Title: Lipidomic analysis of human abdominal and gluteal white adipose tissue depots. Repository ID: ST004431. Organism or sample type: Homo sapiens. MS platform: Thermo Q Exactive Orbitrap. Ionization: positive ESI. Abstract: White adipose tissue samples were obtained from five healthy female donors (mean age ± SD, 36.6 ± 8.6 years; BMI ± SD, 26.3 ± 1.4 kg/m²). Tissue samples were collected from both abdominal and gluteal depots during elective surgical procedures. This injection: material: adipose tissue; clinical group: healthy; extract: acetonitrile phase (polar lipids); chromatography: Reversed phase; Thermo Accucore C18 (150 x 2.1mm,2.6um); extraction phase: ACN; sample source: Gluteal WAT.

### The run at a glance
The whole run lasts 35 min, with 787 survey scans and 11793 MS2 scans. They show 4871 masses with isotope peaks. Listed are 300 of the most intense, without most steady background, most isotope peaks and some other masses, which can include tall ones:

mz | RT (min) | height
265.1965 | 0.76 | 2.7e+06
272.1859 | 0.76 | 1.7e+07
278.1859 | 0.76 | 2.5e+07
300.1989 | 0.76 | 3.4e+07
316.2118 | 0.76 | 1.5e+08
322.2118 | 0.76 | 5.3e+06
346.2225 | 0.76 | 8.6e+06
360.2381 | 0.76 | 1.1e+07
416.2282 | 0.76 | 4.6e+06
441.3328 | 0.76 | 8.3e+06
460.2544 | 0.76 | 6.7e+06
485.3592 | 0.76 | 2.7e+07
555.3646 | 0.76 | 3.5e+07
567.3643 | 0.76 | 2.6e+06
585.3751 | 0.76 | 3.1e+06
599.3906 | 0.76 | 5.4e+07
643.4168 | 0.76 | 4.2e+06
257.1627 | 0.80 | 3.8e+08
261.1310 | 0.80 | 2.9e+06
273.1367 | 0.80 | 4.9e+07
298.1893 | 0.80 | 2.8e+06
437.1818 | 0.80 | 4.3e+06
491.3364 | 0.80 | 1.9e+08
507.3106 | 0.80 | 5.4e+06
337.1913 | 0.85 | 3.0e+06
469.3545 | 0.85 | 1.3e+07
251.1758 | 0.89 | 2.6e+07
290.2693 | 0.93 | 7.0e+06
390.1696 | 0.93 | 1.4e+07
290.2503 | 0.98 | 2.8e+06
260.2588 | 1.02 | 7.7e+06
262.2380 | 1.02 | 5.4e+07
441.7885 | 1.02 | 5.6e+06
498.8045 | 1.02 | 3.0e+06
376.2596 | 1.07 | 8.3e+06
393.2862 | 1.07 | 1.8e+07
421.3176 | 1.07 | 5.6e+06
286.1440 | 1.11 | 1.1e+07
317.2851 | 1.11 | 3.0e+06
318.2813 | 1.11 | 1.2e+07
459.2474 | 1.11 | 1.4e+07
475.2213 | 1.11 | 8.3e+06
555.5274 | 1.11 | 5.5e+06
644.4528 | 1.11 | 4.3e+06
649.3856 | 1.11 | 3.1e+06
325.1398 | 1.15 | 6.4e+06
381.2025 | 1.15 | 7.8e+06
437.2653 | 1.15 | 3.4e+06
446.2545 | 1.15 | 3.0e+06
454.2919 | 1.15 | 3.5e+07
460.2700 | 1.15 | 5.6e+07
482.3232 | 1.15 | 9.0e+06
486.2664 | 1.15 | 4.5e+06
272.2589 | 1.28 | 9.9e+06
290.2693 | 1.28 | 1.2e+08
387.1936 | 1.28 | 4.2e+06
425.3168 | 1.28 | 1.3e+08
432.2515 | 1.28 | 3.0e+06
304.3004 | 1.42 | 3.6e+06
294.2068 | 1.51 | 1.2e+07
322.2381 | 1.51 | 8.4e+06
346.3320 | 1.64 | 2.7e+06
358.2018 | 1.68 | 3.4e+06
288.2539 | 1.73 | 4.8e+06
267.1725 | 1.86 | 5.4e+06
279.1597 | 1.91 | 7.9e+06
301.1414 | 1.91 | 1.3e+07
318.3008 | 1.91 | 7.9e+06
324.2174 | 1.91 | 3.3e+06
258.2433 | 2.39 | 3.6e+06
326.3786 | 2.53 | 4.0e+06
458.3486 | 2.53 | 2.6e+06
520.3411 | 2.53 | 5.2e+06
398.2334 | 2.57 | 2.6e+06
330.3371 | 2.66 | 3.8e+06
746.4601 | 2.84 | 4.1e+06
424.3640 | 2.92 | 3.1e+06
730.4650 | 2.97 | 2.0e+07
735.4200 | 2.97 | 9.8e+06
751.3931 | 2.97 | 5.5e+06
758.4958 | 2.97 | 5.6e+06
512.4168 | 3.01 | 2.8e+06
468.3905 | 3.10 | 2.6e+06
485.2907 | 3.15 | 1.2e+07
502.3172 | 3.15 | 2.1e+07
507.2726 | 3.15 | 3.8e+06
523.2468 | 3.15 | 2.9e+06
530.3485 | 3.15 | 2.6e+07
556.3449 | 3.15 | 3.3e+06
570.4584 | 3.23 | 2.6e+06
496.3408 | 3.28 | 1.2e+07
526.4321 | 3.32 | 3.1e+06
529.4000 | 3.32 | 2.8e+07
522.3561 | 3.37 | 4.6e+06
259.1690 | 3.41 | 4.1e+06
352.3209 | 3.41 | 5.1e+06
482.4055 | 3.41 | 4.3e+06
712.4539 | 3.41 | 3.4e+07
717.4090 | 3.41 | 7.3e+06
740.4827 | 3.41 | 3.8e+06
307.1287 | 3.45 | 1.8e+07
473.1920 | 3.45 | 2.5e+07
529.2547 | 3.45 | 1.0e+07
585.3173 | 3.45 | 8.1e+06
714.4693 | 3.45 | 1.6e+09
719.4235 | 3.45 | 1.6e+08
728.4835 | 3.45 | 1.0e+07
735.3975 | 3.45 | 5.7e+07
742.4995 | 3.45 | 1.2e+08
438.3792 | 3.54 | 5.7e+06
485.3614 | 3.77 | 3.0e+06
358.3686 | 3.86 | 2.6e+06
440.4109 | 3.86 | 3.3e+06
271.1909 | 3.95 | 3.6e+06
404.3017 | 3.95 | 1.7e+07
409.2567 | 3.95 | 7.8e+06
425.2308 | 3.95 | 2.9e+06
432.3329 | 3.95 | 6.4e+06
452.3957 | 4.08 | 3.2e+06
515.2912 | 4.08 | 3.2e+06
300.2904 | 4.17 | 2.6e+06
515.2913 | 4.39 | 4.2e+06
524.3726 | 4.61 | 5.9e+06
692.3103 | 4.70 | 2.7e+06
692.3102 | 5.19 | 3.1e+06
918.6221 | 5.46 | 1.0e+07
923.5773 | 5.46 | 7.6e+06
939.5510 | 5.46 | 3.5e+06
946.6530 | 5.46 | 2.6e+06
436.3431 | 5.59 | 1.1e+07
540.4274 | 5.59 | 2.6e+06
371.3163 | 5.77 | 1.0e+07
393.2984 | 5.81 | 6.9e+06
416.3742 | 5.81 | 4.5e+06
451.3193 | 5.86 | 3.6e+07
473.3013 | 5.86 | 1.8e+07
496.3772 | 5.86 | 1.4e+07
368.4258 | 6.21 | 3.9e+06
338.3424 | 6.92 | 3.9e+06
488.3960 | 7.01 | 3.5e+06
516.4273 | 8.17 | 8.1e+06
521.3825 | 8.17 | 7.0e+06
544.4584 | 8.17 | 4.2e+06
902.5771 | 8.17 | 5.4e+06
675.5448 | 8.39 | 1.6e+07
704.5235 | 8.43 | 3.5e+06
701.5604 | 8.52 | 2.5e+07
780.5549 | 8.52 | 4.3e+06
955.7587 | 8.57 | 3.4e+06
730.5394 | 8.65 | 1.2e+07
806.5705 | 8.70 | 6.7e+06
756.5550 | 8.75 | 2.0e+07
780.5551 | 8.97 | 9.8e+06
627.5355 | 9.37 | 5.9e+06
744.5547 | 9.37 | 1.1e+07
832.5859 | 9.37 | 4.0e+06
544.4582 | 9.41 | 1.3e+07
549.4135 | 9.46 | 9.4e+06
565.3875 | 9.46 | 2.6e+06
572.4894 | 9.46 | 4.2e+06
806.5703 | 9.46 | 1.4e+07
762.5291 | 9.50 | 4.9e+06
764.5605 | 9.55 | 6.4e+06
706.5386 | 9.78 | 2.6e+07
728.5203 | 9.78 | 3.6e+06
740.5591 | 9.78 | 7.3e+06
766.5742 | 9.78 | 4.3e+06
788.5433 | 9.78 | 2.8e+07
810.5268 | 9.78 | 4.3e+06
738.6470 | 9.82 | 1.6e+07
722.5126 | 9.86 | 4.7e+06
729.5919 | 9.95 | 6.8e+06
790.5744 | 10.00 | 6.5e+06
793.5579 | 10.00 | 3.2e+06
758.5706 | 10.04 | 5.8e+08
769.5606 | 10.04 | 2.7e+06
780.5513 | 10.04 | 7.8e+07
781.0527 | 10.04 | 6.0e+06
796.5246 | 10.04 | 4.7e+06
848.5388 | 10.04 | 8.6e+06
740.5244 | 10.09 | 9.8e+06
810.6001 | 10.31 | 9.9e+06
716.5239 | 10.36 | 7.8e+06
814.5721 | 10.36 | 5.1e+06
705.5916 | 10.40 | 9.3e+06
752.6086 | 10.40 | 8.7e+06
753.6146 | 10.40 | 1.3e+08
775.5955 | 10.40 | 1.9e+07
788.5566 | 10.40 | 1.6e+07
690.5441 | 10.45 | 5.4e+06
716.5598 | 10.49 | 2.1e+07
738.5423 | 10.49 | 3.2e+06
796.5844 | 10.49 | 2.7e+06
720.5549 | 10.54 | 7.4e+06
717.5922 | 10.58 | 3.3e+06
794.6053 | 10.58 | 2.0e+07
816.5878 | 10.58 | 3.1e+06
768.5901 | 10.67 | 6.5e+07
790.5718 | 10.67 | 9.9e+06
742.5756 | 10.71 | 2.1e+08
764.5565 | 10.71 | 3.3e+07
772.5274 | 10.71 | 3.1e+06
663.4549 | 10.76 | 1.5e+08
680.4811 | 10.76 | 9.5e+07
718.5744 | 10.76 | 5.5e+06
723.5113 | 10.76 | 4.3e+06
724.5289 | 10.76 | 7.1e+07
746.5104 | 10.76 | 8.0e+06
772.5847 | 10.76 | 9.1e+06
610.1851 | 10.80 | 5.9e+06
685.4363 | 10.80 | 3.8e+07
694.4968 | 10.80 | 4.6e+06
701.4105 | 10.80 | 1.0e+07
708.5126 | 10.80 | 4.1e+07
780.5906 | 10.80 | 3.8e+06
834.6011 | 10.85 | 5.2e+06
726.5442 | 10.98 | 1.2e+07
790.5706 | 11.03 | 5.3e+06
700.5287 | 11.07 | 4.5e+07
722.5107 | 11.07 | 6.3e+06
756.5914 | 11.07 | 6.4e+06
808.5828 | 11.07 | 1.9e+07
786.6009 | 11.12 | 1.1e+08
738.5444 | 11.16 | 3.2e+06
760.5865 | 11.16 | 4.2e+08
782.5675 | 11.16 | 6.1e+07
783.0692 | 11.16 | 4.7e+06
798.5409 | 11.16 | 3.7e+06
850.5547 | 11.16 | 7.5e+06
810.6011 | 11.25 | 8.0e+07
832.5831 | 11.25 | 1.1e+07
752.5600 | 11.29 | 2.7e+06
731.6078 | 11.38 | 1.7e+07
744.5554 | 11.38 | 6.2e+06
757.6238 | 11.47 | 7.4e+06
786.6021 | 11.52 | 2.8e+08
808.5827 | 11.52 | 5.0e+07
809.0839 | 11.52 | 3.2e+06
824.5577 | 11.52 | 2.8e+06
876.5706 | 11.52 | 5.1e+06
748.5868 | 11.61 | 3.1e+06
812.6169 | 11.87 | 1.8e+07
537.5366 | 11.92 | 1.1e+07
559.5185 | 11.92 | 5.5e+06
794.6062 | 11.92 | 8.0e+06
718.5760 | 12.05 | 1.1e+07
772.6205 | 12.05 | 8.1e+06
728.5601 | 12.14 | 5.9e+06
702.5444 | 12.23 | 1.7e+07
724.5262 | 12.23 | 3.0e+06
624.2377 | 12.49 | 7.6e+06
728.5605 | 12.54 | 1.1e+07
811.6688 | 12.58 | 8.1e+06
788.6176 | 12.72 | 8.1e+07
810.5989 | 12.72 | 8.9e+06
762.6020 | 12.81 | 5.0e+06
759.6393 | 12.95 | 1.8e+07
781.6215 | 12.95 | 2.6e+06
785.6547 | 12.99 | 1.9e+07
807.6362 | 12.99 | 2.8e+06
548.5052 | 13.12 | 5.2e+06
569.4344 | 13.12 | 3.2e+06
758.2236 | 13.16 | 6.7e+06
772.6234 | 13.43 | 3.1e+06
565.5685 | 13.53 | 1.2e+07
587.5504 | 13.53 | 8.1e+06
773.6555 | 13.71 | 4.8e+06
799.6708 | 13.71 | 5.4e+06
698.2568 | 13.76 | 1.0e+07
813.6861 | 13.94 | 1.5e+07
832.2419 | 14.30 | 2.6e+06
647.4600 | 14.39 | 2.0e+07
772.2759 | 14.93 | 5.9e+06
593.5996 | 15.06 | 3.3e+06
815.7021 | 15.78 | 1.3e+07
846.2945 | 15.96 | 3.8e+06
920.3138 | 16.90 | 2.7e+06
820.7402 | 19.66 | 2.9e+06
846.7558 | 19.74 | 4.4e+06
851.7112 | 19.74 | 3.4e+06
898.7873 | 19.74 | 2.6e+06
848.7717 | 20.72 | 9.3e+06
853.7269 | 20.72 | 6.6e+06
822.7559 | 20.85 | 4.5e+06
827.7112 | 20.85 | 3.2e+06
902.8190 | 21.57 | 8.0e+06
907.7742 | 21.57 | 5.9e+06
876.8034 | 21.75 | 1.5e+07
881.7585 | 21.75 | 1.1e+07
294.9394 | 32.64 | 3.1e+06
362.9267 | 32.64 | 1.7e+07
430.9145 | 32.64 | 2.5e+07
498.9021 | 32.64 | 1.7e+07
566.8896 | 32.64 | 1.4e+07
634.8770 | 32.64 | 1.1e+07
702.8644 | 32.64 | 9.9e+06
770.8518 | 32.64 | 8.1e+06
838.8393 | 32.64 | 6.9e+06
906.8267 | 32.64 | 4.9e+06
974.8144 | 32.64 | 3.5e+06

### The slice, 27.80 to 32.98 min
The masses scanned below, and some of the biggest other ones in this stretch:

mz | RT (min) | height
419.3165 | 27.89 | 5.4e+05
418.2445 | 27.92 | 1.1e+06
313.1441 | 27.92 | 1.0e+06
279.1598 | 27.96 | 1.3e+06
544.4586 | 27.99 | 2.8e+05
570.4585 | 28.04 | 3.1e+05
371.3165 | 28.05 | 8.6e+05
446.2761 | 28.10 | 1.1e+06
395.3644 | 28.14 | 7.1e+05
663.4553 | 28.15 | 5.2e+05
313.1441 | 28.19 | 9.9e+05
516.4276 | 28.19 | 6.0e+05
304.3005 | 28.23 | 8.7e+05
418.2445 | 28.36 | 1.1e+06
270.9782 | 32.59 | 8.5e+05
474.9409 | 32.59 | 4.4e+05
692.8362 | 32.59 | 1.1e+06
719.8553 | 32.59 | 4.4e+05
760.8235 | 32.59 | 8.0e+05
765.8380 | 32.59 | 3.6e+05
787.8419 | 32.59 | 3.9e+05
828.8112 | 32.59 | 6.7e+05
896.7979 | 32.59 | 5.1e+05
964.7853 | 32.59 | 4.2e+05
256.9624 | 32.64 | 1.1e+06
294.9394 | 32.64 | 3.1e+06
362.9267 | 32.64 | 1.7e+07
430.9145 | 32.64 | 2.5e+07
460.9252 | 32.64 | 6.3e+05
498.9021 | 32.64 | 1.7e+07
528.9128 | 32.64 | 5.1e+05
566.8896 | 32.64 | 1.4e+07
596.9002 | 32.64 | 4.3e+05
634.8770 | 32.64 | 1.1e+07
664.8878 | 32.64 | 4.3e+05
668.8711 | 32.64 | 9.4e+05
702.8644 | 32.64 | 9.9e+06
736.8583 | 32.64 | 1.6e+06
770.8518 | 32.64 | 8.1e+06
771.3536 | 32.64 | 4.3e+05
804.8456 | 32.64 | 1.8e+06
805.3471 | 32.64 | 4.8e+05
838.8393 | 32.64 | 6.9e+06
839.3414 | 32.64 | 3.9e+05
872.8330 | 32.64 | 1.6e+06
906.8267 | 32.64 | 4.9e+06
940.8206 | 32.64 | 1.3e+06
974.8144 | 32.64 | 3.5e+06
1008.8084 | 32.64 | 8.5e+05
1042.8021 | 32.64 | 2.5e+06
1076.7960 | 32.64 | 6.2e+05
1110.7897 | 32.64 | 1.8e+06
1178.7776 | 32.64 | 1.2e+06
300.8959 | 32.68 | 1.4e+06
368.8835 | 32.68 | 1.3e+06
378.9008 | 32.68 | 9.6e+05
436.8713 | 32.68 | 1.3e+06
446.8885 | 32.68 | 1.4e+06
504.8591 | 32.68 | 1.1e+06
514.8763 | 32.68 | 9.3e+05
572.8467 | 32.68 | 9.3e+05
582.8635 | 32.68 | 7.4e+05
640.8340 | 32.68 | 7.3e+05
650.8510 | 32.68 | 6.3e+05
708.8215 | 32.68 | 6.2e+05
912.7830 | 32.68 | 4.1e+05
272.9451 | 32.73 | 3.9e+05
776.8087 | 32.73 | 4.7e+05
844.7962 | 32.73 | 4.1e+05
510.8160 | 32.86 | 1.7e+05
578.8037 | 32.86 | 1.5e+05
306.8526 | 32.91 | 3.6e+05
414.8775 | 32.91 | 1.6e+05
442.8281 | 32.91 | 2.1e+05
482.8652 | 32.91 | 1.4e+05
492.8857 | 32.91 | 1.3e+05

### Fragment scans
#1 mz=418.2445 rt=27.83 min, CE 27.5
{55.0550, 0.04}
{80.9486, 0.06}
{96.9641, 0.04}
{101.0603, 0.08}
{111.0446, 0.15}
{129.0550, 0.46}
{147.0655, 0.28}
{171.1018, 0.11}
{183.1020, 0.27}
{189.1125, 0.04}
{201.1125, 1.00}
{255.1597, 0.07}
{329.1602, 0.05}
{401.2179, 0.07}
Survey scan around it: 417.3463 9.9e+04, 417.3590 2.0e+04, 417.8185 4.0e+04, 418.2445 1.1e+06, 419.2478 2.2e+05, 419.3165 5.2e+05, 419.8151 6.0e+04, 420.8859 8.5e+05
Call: Ion formula C20H36NO8+; adduct and structure open. Estimated probability 1.00.

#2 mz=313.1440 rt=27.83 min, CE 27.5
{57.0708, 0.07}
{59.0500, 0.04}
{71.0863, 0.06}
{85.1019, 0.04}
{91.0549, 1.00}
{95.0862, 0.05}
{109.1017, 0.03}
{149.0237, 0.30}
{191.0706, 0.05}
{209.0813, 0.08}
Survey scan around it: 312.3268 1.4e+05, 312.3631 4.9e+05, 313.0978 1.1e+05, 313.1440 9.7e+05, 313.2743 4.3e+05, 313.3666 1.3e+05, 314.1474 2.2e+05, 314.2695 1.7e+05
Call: Fragment formulas: 209.0813 C11H13O4+, 149.0237 C8H5O3+, 91.0549 C7H7+. [M+H]+ of C19H20O4: Benzyl butyl phthalate, CCCCOC(=O)c1ccccc1C(=O)OCc1ccccc1, or an isomer much like it. Estimated probability 0.91. Likely class: Benzene and substituted derivatives.

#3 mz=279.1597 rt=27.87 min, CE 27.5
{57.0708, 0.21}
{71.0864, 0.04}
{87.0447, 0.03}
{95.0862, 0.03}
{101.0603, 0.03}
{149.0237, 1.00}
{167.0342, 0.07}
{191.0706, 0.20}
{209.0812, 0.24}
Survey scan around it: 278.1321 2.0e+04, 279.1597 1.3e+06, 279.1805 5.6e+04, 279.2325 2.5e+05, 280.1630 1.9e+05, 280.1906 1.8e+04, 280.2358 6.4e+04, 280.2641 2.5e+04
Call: C16H23O4+; most likely C16H22O4 as [M+H]+. No structure assigned. Estimated probability 0.97. Likely class: Benzene and substituted derivatives.
Possible structures for C16H22O4 [M+H]+ (probability):
  2-O-pentan-2-yl 1-O-propyl benzene-1,2-dicarboxylate, CCCOC(=O)c1ccccc1C(=O)OC(C)CCC 0.06
  Dibutyl phthalate, CCCCOC(=O)c1ccccc1C(=O)OCCCC 0.04
  Diisobutyl phthalate, CC(C)COC(=O)c1ccccc1C(=O)OCC(C)C 0.03
  other 0.87

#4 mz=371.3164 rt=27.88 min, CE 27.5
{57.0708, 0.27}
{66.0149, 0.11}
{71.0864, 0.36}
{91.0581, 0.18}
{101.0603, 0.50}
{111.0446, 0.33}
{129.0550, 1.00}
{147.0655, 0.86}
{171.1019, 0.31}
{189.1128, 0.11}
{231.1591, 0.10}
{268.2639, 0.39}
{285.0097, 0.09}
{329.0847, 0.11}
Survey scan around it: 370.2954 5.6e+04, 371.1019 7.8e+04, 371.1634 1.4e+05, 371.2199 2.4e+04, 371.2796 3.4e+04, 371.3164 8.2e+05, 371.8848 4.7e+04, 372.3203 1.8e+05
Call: Tentative: Di(2-ethylhexyl) adipate (C22H42O4, [M+H]+), CCCCC(CC)COC(=O)CCCCC(=O)OCC(CC)CCCC, or a close isomer. Belongs to Fatty Acyls.

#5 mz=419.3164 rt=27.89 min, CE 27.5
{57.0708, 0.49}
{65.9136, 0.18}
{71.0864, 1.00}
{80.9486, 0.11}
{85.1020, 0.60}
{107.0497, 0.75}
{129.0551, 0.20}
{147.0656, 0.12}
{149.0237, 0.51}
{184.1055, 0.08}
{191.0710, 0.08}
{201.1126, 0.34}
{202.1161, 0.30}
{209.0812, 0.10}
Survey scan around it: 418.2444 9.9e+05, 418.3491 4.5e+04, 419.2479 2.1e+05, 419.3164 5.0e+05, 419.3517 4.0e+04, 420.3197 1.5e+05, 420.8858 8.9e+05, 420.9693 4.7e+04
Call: Fragment formulas: 107.0497 C7H7O+, 85.1020 C6H13+, 71.0864 C5H11+. C26H43O4+; most likely C26H42O4 as [M+H]+. No structure assigned. Estimated probability 0.96.
Possible structures for C26H42O4 [M+H]+ (probability):
  Diisononyl phthalate, CC(C)CCCCCCOC(=O)c1ccccc1C(=O)OCCCCCCC(C)C 0.21
  Bis(3,5,5-trimethylhexyl) phthalate, CC(CCOC(=O)c1ccccc1C(=O)OCCC(C)CC(C)(C)C)CC(C)(C)C 0.07
  Dinonyl phthalate, CCCCCCCCCOC(=O)c1ccccc1C(=O)OCCCCCCCCC 0.05
  bis(4,6-dimethylheptyl) benzene-1,2-dicarboxylate, CC(C)CC(C)CCCOC(=O)c1ccccc1C(=O)OCCCC(C)CC(C)C 0.03
  other 0.64

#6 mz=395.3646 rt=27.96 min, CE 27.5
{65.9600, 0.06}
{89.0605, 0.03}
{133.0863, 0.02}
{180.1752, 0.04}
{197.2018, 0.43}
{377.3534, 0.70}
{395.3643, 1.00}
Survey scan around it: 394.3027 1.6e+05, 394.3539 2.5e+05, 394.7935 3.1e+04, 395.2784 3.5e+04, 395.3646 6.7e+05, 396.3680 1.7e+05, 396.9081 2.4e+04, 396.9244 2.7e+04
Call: Ion formula probably C24H47N2O2+. Estimated probability 0.78.

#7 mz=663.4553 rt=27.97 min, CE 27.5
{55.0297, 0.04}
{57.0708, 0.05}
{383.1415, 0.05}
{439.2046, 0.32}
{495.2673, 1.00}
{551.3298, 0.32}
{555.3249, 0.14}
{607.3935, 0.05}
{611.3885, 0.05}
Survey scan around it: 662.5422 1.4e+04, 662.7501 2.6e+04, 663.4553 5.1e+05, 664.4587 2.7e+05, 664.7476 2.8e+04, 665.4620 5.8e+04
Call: [M+H]+ of Tris(2,4-di-tert-butylphenyl)phosphate (C42H63O4P); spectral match. CC(C)(C)c1ccc(OP(=O)(Oc2ccc(C(C)(C)C)cc2C(C)(C)C)Oc2ccc(C(C)(C)C)cc2C(C)(C)C)c(C(C)(C)C)c1. Class: Organic phosphoric acids and derivatives.

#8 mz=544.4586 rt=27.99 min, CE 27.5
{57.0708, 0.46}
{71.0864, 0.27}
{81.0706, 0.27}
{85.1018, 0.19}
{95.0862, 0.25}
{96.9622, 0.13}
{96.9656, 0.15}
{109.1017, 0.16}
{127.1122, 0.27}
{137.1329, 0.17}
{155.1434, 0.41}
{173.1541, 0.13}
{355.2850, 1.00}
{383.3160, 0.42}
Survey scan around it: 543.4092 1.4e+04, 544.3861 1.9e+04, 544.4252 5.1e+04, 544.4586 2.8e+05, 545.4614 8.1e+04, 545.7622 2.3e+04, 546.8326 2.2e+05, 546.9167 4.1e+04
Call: Fragments: 383.3160 C23H43O4+, 355.2850 C21H39O4+, 155.1434 C10H19O+, 57.0708 C4H9+. C31H62NO6+; most likely C31H58O6 as [M+NH4]+. No structure assigned. Estimated probability 0.96. Likely class: Glycerolipids.

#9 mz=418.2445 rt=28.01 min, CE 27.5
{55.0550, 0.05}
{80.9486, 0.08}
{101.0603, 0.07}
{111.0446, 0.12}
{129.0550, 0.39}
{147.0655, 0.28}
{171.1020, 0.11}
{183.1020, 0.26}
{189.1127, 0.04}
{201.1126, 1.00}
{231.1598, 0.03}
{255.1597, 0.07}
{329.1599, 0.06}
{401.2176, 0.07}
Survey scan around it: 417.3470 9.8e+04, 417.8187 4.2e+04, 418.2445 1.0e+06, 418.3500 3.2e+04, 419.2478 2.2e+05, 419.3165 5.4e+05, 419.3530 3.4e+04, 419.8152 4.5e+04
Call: Assigned ions: 201.1126 C10H17O4+, 147.0655 C6H11O4+, 129.0550 C6H9O3+. Ion formula C20H36NO8+; adduct and structure open. Estimated probability 1.00.

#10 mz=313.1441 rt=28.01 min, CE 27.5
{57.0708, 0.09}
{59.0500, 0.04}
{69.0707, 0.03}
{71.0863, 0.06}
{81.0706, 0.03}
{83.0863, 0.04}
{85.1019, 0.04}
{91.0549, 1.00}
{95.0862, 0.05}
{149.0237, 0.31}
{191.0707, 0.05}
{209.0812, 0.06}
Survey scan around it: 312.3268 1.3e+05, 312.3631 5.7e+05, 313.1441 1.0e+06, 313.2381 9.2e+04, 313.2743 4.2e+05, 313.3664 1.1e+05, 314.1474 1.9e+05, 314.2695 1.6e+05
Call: [M+H]+ of C19H20O4: Benzyl butyl phthalate, CCCCOC(=O)c1ccccc1C(=O)OCc1ccccc1, or an isomer much like it. Estimated probability 0.90. Likely class: Benzene and substituted derivatives.

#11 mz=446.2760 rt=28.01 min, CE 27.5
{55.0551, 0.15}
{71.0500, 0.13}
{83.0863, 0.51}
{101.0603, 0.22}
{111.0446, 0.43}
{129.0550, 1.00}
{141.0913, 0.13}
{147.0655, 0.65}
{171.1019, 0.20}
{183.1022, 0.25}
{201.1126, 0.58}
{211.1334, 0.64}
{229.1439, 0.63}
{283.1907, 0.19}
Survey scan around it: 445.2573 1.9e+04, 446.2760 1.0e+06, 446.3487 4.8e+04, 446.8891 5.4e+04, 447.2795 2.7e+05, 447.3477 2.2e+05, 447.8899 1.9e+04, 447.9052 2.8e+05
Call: Fragments: 211.1334 C12H19O3+, 147.0655 C6H11O4+, 129.0550 C6H9O3+. C22H40NO8+; most likely C22H36O8 as [M+NH4]+. No structure assigned. Estimated probability 0.92.
Possible structures for C22H36O8 [M+NH4]+ (probability):
  O=C1CCCCC(=O)OCCCCOC(=O)CCCCC(=O)OCCCCCCO1 (in silico) 0.09
  CC1(C)COC(=O)CCCCC(=O)OCC(C)(C)COC(=O)CCCCC(=O)OC1 0.04
  O=C1CCCCCCC(=O)OCCCCOC(=O)CCCCC(=O)OCCCCO1 (in silico) 0.03
  other 0.84

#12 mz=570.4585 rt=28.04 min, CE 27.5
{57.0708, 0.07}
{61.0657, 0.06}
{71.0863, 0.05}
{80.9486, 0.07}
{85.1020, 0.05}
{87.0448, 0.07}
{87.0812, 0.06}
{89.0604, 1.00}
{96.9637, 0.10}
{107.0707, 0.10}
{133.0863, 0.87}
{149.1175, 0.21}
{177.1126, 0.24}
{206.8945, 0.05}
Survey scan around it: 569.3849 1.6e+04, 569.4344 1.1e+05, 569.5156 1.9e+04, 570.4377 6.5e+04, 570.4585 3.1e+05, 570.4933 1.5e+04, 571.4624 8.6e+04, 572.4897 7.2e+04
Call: C29H64NO9+; most likely C29H60O9 as [M+NH4]+. No structure assigned. Estimated probability 0.93. Likely class: Organooxygen compounds.
Possible structures for C29H60O9 [M+NH4]+ (probability):
  CCCCCCCCCCCCCOCCOCCOCCOCCOCCOCCOCCOCCO 0.12
  CCCCCCCCCCCC(C)OCCOCCOCCOCCOCCOCCOCCOCCO 0.10
  CCCCCCCCCCOCCOCCOCCOCCOCCOCCOCCOCCOC(C)C 0.05
  CC(C)CCCCCCCCCCOCCOCCOCCOCCOCCOCCOCCOCCO 0.03
  other 0.70

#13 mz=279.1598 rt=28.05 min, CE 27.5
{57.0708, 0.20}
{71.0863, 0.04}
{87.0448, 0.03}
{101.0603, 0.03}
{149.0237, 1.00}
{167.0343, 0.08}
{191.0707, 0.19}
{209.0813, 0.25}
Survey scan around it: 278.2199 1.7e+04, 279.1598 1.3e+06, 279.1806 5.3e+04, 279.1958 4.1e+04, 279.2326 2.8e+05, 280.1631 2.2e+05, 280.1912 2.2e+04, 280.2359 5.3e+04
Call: C16H23O4+; most likely C16H22O4 as [M+H]+. No structure assigned. Estimated probability 0.97. Likely class: Benzene and substituted derivatives.
Possible structures for C16H22O4 [M+H]+ (probability):
  2-O-pentan-2-yl 1-O-propyl benzene-1,2-dicarboxylate, CCCOC(=O)c1ccccc1C(=O)OC(C)CCC 0.06
  Dibutyl phthalate, CCCCOC(=O)c1ccccc1C(=O)OCCCC 0.04
  Diisobutyl phthalate, CC(C)COC(=O)c1ccccc1C(=O)OCC(C)C 0.03
  other 0.87

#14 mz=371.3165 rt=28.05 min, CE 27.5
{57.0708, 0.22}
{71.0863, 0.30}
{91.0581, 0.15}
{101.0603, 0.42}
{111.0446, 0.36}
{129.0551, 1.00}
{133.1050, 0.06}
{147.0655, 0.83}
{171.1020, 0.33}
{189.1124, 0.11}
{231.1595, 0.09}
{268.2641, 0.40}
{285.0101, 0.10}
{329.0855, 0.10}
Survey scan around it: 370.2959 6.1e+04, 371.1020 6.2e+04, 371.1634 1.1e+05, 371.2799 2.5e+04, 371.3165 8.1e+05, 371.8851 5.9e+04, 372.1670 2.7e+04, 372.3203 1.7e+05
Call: Tentative: Di(2-ethylhexyl) adipate (C22H42O4, [M+H]+), CCCCC(CC)COC(=O)CCCCC(=O)OCC(CC)CCCC, or a close isomer. Class: Fatty Acyls.

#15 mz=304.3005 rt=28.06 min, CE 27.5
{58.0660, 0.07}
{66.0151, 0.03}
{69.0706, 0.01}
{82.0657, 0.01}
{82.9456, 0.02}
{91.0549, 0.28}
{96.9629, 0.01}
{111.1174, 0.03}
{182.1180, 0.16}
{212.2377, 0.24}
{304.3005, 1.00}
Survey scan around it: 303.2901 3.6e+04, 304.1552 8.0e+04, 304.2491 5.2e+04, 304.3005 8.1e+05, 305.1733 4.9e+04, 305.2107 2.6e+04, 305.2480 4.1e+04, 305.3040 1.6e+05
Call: Peaks explained: 212.2377 C14H30N+, 111.1174 C8H15+, 91.0549 C7H7+, 69.0706 C5H9+, 58.0660 C3H8N+. [M]+ of C21H38N: Benzododecinium, CCCCCCCCCCCC[N+](C)(C)Cc1ccccc1, or an isomer much like it. Estimated probability 0.99. Likely class: Benzene and substituted derivatives.

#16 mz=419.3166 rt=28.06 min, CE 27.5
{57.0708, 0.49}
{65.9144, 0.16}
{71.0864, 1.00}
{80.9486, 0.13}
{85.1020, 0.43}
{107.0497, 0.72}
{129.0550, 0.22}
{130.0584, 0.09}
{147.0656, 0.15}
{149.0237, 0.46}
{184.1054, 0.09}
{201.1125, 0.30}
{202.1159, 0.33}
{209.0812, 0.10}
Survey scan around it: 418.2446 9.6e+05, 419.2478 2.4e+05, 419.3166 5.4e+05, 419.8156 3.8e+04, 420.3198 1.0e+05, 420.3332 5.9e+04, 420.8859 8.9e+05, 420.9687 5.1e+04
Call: C26H43O4+; most likely C26H42O4 as [M+H]+. No structure assigned. Estimated probability 0.96.
Possible structures for C26H42O4 [M+H]+ (probability):
  Diisononyl phthalate, CC(C)CCCCCCOC(=O)c1ccccc1C(=O)OCCCCCCC(C)C 0.21
  Bis(3,5,5-trimethylhexyl) phthalate, CC(CCOC(=O)c1ccccc1C(=O)OCCC(C)CC(C)(C)C)CC(C)(C)C 0.07
  Dinonyl phthalate, CCCCCCCCCOC(=O)c1ccccc1C(=O)OCCCCCCCCC 0.05
  bis(4,6-dimethylheptyl) benzene-1,2-dicarboxylate, CC(C)CC(C)CCCOC(=O)c1ccccc1C(=O)OCCCC(C)CC(C)C 0.03
  other 0.64

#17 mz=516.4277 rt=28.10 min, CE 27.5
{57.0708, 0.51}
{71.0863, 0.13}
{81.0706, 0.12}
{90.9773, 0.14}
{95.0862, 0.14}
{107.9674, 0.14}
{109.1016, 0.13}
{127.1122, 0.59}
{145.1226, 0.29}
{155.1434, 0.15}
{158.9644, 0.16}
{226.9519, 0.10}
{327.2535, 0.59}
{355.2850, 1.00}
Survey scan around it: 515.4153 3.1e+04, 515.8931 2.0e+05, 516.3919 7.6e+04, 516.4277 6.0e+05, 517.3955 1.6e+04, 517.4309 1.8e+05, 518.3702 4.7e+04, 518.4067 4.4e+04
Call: Fragment formulas: 355.2850 C21H39O4+, 327.2535 C19H35O4+, 155.1434 C10H19O+, 145.1226 C8H17O2+, 127.1122 C8H15O+, 57.0708 C4H9+. C29H58NO6+; most likely C29H54O6 as [M+NH4]+. No structure assigned. Estimated probability 0.99. Likely class: Glycerolipids.

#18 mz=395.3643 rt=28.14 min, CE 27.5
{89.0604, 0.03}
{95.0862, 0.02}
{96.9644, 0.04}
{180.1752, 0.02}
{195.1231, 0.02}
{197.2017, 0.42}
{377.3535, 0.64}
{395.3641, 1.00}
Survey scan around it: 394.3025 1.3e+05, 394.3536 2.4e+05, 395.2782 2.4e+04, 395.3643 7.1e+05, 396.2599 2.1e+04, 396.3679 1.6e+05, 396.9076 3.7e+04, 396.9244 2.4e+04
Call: Ion formula probably C24H47N2O2+. Estimated probability 0.78.

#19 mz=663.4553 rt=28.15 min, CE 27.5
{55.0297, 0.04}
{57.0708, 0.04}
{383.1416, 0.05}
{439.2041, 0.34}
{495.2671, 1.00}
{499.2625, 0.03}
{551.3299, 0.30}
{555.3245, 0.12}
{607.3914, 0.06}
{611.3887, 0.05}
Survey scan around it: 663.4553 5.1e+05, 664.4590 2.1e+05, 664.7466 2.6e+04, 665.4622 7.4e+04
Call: Neutral formula C42H63O4P ([M+H]+); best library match Tris(2,4-di-tert-butylphenyl)phosphate, SMILES CC(C)(C)c1ccc(OP(=O)(Oc2ccc(C(C)(C)C)cc2C(C)(C)C)Oc2ccc(C(C)(C)C)cc2C(C)(C)C)c(C(C)(C)C)c1. Regioisomers cannot be ruled out by MS2. Compound class: Organic acids and derivatives > Organic phosphoric acids and derivatives.

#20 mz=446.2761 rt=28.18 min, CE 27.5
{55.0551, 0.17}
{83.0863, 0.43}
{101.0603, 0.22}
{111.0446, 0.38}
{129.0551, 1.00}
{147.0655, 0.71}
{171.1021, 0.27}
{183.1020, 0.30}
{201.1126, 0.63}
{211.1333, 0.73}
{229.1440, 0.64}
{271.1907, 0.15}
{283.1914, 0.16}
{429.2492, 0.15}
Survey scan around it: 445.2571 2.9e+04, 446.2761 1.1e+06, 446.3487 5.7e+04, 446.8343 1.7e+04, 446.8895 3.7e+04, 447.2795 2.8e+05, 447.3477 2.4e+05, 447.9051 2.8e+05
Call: Assigned ions: 211.1333 C12H19O3+, 129.0551 C6H9O3+. C22H40NO8+; most likely C22H36O8 as [M+NH4]+. No structure assigned. Estimated probability 0.92.
Possible structures for C22H36O8 [M+NH4]+ (probability):
  O=C1CCCCC(=O)OCCCCOC(=O)CCCCC(=O)OCCCCCCO1 (in silico) 0.09
  CC1(C)COC(=O)CCCCC(=O)OCC(C)(C)COC(=O)CCCCC(=O)OC1 0.04
  O=C1CCCCCCC(=O)OCCCCOC(=O)CCCCC(=O)OCCCCO1 (in silico) 0.03
  other 0.84

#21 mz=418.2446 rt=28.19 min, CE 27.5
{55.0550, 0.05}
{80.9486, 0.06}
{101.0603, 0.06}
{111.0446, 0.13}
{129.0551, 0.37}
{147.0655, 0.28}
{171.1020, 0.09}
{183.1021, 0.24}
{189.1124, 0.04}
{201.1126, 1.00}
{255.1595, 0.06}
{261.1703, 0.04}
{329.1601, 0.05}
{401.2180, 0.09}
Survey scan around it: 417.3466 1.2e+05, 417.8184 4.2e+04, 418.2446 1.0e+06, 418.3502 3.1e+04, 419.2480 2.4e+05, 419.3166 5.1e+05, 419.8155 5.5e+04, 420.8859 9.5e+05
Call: Ion formula C20H36NO8+; adduct and structure open. Estimated probability 1.00.

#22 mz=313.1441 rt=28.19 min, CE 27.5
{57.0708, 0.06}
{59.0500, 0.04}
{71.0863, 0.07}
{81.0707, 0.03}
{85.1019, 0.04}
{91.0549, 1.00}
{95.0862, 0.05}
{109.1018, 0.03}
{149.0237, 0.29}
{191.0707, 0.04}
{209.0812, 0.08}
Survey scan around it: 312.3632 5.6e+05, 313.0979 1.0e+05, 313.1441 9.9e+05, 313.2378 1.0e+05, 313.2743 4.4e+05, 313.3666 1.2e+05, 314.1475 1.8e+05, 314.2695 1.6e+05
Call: Fragment formulas: 209.0812 C11H13O4+, 149.0237 C8H5O3+, 91.0549 C7H7+, 71.0863 C5H11+. [M+H]+ of C19H20O4: Benzyl butyl phthalate, CCCCOC(=O)c1ccccc1C(=O)OCc1ccccc1, or an isomer much like it. Estimated probability 0.91. Likely class: Benzene and substituted derivatives.

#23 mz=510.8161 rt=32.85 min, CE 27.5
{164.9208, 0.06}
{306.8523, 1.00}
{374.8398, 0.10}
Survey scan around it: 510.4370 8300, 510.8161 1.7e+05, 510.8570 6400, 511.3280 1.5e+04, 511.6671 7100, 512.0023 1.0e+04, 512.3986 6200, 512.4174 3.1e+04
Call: Likely inorganic or metal-containing ion. Estimated probability 0.80.

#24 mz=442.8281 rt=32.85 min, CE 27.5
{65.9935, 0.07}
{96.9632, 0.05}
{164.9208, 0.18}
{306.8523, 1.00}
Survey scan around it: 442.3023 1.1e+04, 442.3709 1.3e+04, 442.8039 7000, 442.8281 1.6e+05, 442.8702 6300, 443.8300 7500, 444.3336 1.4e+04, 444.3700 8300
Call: Likely inorganic or metal-containing ion. Estimated probability 0.80.

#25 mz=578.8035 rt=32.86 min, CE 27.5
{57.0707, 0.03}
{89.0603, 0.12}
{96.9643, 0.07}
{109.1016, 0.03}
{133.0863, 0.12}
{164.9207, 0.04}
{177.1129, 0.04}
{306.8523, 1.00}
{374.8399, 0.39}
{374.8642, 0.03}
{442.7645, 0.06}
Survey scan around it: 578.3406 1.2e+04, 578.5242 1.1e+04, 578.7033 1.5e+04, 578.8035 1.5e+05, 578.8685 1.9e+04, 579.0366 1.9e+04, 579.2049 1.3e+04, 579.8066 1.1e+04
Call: Likely inorganic or metal-containing ion. Estimated probability 0.80.

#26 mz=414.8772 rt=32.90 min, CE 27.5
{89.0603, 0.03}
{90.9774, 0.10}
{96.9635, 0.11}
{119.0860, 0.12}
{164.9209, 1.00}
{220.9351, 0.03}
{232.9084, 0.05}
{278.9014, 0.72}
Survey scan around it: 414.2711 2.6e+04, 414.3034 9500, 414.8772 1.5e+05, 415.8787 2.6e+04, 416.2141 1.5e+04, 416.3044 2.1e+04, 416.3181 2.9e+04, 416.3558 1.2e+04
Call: Likely inorganic or metal-containing ion. Estimated probability 0.80.

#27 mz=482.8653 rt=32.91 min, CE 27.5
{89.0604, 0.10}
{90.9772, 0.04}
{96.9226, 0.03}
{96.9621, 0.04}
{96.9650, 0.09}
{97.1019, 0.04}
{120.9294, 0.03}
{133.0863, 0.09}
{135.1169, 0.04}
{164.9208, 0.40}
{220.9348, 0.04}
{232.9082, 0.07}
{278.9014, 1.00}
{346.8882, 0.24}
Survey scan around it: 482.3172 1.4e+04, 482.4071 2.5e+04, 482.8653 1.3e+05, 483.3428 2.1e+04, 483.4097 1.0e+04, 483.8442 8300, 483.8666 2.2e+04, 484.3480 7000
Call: Likely inorganic or metal-containing ion. Estimated probability 0.80.

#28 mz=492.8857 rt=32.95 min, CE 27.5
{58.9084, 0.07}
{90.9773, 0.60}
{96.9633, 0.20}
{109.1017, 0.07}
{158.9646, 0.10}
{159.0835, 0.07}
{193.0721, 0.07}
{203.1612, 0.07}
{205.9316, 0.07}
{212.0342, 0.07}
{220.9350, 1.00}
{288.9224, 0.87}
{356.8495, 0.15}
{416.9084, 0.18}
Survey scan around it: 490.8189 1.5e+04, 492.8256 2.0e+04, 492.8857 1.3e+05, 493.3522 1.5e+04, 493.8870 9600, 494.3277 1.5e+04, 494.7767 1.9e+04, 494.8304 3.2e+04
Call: Likely inorganic or metal-containing ion. Estimated probability 0.80.

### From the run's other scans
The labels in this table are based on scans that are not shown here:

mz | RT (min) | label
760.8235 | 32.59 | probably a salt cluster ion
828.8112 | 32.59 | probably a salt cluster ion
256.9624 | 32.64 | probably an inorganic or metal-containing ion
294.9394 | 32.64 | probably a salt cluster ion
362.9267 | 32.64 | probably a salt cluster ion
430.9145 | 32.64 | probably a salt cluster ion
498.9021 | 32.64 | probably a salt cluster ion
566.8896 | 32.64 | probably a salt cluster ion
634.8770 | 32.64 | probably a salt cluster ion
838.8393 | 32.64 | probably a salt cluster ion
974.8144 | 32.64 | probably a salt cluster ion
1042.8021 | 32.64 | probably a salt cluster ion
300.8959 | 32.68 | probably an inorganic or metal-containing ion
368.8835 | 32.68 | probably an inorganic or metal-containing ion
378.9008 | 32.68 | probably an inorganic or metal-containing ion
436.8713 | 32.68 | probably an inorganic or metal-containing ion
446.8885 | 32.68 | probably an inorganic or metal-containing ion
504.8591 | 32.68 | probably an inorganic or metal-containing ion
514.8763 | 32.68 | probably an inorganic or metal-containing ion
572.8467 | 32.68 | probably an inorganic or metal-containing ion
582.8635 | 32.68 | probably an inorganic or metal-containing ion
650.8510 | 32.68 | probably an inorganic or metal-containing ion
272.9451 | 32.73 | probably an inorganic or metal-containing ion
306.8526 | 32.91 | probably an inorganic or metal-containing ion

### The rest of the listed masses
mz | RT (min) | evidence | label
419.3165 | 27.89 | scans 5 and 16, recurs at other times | probably C26H42O4 [M+H]+ (perhaps background, or a peak's tail)
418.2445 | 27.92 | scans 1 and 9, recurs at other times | C20H36NO8+ (perhaps background, or a peak's tail)
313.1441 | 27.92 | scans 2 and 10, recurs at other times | Benzyl butyl phthalate or an isomer, C19H20O4 [M+H]+, usually a lab contaminant (perhaps background, or a peak's tail)
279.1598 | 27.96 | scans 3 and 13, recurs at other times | probably C16H22O4 [M+H]+ (perhaps background, or a peak's tail)
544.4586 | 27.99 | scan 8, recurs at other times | probably C31H58O6 [M+NH4]+ (perhaps background, or a peak's tail)
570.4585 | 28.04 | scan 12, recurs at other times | probably C29H60O9 [M+NH4]+ (perhaps background, or a peak's tail)
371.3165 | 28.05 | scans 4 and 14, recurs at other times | tentatively Di(2-ethylhexyl) adipate or an isomer, C22H42O4 [M+H]+, usually a lab contaminant (perhaps background, or a peak's tail)
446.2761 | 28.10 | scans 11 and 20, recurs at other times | probably C22H36O8 [M+NH4]+ (perhaps background, or a peak's tail)
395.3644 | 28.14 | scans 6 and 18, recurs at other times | tentatively C24H47N2O2+ (perhaps background, or a peak's tail)
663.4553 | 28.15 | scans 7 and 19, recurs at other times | putatively Tris(2,4-di-tert-butylphenyl)phosphate, C42H63O4P [M+H]+, usually a lab contaminant (perhaps background, or a peak's tail)
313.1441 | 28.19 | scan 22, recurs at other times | Benzyl butyl phthalate or an isomer, C19H20O4 [M+H]+, usually a lab contaminant (perhaps background, or a peak's tail)
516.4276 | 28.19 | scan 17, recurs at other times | probably C29H54O6 [M+NH4]+ (perhaps background, or a peak's tail)
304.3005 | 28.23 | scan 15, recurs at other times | Benzododecinium or an isomer, C21H38N [M]+, usually a lab contaminant (perhaps background, or a peak's tail)
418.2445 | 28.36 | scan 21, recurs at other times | C20H36NO8+ (perhaps background, or a peak's tail)
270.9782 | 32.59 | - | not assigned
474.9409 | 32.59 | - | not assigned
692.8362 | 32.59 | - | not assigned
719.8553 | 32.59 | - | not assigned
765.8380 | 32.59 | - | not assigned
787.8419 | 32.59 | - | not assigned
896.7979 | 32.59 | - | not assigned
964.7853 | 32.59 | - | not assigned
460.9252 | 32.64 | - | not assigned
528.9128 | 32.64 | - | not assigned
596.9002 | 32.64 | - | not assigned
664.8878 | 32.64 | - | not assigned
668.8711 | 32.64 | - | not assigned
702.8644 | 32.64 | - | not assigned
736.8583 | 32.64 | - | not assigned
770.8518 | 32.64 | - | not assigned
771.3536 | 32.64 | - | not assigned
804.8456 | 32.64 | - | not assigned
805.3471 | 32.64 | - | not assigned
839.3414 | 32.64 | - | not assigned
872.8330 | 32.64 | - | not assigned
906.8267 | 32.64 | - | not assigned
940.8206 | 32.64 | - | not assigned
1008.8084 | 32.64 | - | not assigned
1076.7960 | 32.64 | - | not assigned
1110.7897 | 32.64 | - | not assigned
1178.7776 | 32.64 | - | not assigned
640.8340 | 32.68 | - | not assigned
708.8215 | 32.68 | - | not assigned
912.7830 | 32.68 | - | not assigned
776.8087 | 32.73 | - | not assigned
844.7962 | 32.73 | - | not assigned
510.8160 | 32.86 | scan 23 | probably an inorganic or metal-containing ion
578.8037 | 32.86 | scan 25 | probably an inorganic or metal-containing ion
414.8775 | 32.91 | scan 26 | probably an inorganic or metal-containing ion
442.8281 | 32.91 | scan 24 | probably an inorganic or metal-containing ion
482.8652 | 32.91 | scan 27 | probably an inorganic or metal-containing ion
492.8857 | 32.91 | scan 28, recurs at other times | probably an inorganic or metal-containing ion (perhaps background, or a peak's tail)